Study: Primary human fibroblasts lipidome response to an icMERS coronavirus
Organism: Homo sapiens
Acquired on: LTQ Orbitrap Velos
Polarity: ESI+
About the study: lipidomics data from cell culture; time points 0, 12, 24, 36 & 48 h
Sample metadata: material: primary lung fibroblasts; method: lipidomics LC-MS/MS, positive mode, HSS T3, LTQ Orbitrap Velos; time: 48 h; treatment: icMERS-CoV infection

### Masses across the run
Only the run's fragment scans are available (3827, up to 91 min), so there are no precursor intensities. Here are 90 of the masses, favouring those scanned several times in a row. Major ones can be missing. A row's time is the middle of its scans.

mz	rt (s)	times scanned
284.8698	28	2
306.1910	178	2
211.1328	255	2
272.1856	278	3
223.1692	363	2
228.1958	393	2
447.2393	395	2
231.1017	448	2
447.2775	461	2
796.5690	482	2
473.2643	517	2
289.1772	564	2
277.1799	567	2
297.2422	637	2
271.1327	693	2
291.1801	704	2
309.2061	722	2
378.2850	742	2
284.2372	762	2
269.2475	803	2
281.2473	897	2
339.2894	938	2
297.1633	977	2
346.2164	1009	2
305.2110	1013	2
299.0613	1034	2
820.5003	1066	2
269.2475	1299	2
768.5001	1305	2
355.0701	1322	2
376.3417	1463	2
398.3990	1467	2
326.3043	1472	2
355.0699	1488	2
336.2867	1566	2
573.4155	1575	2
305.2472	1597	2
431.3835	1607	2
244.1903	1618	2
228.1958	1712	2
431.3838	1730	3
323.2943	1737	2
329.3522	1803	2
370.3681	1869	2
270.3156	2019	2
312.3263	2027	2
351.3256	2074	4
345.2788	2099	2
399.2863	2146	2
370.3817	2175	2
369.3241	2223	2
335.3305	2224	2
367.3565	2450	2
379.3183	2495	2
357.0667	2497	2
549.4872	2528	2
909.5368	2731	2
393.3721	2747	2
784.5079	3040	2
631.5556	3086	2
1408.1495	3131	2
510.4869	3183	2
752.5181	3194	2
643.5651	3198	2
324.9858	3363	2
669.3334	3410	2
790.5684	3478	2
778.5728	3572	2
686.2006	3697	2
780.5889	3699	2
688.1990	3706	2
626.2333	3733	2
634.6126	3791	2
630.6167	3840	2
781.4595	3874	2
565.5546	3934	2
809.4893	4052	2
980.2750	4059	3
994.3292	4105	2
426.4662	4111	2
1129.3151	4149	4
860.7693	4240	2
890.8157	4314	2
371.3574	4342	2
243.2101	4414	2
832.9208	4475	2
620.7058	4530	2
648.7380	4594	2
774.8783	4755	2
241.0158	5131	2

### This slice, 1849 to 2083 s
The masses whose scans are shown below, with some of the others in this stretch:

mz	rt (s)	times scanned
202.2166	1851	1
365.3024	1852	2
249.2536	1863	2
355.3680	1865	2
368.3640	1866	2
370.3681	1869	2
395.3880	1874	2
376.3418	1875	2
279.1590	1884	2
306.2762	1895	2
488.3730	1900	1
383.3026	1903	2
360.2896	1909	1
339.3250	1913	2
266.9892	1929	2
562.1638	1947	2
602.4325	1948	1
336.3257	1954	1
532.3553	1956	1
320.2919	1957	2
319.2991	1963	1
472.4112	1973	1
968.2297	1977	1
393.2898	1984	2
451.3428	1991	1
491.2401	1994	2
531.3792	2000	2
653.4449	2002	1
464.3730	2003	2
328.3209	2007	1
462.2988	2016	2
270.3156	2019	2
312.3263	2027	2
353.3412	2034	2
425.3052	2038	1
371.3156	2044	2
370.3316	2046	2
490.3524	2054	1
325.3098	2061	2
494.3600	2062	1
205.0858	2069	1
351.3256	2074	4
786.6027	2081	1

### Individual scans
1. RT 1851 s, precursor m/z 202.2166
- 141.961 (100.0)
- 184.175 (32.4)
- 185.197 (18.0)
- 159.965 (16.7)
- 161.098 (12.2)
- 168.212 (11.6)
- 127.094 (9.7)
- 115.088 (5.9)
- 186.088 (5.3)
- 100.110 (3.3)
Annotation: Best ion formula, uncertain: C12H28NO+. Much of the strong signal is not assigned to this ion.

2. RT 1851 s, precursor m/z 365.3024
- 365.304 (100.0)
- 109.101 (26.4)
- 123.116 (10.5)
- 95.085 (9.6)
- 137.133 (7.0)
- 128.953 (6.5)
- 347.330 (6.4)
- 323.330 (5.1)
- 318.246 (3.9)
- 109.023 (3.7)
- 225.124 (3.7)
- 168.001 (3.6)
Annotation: Small ions: 137.133 C10H17+, 123.116 C9H15+, 109.101 C8H13+, 95.085 C7H11+.

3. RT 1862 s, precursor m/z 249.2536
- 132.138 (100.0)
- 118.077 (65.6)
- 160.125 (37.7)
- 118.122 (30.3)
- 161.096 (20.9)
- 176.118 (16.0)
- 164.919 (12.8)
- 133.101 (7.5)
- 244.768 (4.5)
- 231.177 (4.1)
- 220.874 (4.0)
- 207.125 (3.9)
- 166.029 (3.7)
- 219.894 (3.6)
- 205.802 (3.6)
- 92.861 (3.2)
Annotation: Small ions: 132.138 C7H18NO+, 118.122 C6H16NO+.

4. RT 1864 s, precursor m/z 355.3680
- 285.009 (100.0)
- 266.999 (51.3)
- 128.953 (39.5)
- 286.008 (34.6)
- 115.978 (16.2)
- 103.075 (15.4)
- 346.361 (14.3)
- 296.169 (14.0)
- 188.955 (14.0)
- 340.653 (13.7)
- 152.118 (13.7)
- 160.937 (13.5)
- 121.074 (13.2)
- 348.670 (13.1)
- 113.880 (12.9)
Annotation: Reads as siloxane background ion. (p = 0.95)

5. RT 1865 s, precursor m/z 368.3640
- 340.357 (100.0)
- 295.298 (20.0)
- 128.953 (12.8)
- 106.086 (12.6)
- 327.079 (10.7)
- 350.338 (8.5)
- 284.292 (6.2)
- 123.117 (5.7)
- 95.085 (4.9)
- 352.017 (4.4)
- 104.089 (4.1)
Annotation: Small ions: 123.117 C9H15+, 106.086 C4H12NO2+. Candidate ion formulas, none certain: C22H46N3O+ 0.09.

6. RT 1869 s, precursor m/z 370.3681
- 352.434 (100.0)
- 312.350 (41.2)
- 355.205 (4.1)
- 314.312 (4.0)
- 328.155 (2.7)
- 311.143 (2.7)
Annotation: Composition C23H48NO2+; not identified further. This scan alone may not settle the call. Much of the strong signal is not assigned to this ion.

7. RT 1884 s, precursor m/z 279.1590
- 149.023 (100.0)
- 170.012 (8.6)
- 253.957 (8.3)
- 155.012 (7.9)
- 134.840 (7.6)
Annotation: C16H23O4+; most likely C16H22O4 as [M+H]+. No structure assigned. (p = 0.78).
Structure candidates for C16H22O4 [M+H]+, most likely first:
- Dibutyl phthalate, CCCCOC(=O)c1ccccc1C(=O)OCCCC 0.30
- Diisobutyl phthalate, CC(C)COC(=O)c1ccccc1C(=O)OCC(C)C 0.06
- Octyl hydrogen phthalate, CCCCCCCCOC(=O)c1ccccc1C(=O)O 0.06
- none of these 0.58
Fragment ions:
- 149.023: C8H5O3+

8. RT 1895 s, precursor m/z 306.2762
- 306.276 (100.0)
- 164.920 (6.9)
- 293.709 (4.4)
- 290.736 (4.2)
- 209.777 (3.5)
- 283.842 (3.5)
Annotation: Best ion formula, uncertain: C18H37NNaO+. This ion alone may not settle the call.

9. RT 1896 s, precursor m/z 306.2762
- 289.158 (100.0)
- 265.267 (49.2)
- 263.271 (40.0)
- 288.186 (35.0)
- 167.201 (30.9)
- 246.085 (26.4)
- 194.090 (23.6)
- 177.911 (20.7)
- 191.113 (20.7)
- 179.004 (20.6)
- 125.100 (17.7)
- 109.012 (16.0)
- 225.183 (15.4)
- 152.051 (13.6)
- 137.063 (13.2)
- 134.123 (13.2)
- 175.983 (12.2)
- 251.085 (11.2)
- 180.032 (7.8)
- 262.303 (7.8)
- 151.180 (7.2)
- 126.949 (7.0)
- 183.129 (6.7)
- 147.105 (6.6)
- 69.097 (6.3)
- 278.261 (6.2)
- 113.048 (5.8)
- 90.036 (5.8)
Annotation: Best ion formula, uncertain: C18H37NNaO+. This ion alone may not settle the call. Much of the strong signal is not assigned to this ion.

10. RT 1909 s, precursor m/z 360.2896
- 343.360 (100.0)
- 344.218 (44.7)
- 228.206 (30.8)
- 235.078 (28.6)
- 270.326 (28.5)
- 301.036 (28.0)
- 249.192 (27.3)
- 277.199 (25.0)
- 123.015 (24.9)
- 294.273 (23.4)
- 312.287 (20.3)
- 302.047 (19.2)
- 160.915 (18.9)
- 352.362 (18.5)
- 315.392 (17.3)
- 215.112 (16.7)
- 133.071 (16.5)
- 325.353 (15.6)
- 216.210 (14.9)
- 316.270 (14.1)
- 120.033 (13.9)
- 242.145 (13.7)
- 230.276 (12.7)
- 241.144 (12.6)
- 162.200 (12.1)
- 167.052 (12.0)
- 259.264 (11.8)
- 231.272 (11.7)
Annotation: Precursor loses CH4S to 312.287.

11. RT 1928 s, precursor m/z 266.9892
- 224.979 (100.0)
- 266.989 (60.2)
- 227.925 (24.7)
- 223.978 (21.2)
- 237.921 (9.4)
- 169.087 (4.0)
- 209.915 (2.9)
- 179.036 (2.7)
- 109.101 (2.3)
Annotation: Reads as inorganic or metal-containing ion. (p = 0.80)

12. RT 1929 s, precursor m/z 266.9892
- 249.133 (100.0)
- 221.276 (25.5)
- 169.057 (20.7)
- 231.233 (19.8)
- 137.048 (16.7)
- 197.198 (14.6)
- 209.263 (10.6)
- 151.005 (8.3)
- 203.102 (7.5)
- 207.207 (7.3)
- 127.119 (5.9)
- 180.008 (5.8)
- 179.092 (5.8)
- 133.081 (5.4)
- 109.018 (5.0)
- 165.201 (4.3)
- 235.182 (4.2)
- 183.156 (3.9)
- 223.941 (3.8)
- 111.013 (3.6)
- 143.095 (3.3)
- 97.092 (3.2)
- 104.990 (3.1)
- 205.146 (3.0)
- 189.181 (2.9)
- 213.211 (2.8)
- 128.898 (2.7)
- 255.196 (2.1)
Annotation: Reads as inorganic or metal-containing ion. This scan alone may not settle the call. (p = 0.78)

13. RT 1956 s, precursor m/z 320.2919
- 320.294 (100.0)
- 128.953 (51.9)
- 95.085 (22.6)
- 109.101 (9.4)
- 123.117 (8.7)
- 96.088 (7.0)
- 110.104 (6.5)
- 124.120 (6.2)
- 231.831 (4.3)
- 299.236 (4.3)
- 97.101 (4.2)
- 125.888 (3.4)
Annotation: Small ions: 109.101 C8H13+, 97.101 C7H13+, 95.085 C7H11+.

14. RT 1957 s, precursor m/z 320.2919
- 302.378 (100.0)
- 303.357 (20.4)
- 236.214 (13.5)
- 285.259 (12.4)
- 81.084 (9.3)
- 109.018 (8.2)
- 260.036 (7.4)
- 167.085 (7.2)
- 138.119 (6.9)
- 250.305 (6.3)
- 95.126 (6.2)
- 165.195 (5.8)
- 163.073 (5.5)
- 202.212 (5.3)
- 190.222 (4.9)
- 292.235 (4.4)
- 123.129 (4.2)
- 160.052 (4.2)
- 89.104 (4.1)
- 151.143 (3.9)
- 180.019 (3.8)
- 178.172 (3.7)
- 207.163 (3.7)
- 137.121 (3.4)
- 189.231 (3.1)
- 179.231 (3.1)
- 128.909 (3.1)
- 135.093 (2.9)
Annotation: Best ion formula, uncertain: C19H39NNaO+. This ion alone may not settle the call. Much of the strong signal is not assigned to this ion.

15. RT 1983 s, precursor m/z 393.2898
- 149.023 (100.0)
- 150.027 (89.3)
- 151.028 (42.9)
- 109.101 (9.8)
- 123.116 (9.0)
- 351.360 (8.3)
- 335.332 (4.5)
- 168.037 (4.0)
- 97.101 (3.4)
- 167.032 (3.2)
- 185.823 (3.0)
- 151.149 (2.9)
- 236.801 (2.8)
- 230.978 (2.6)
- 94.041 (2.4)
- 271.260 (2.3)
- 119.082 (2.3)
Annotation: Small ions: 123.116 C9H15+, 109.101 C8H13+.

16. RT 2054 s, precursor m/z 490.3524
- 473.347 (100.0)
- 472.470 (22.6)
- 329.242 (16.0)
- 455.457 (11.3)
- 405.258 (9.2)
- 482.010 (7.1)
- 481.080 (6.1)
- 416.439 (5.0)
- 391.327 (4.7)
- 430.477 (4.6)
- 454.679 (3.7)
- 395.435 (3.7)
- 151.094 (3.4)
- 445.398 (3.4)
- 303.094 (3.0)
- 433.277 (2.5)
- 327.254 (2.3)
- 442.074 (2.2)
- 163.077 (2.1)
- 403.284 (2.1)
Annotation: Best ion formula, uncertain: C29H48NO5+. (p = 0.63).
Fragment ions:
- 473.347: C29H47NO4+•

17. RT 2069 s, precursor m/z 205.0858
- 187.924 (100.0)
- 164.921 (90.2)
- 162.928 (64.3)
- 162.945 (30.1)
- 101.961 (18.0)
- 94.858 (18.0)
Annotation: Reads as inorganic or metal-containing ion. (p = 0.80)

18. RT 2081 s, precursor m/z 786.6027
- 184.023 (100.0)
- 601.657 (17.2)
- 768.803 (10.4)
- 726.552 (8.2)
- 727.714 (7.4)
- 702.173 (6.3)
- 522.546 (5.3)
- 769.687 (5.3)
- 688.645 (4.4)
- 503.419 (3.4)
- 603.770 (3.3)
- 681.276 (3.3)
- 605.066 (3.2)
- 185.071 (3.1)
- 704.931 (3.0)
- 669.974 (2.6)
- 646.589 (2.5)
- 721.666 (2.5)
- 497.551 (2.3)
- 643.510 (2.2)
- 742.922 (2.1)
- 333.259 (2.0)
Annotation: Best ion formula, uncertain: C44H85NO8P+. This scan alone may not settle the call. (p = 0.58).
Fragment ions:
- 184.023: C7H6NO5+

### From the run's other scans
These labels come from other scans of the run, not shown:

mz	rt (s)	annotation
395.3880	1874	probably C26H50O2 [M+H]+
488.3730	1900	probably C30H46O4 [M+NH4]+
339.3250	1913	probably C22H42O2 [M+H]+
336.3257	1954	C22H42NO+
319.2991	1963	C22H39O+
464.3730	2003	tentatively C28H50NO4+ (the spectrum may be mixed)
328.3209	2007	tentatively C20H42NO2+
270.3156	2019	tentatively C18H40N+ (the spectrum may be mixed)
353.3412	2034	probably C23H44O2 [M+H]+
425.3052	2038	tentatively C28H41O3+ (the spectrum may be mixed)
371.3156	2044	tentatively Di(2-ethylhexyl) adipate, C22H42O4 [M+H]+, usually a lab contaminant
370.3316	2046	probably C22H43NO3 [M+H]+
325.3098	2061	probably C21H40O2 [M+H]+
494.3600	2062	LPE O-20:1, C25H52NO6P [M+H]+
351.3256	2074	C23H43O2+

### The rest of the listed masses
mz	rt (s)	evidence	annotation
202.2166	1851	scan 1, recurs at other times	tentatively C12H28NO+ (the spectrum may be mixed) (perhaps background, or a peak's tail)
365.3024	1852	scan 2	unknown
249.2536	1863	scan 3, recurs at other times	unknown (perhaps background, or a peak's tail)
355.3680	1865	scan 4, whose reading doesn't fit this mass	unknown
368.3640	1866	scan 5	unknown
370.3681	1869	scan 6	probably C23H48NO2+ (the spectrum may be mixed)
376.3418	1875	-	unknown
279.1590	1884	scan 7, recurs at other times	probably C16H22O4 [M+H]+ (perhaps background, or a peak's tail)
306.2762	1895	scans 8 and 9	tentatively C18H37NNaO+
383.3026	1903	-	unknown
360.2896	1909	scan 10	unknown
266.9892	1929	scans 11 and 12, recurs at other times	probably an inorganic or metal-containing ion (perhaps background, or a peak's tail)
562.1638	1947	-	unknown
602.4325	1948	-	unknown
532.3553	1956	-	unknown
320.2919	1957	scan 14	tentatively C19H39NNaO+ (the spectrum may be mixed)
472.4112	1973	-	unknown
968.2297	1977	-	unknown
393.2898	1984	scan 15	unknown
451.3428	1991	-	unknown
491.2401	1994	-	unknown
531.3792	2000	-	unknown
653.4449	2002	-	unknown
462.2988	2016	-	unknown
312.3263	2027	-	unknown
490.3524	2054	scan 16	tentatively C29H48NO5+
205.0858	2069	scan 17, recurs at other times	probably an inorganic or metal-containing ion (perhaps background, or a peak's tail)
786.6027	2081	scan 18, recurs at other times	tentatively C44H85NO8P+ (perhaps background, or a peak's tail)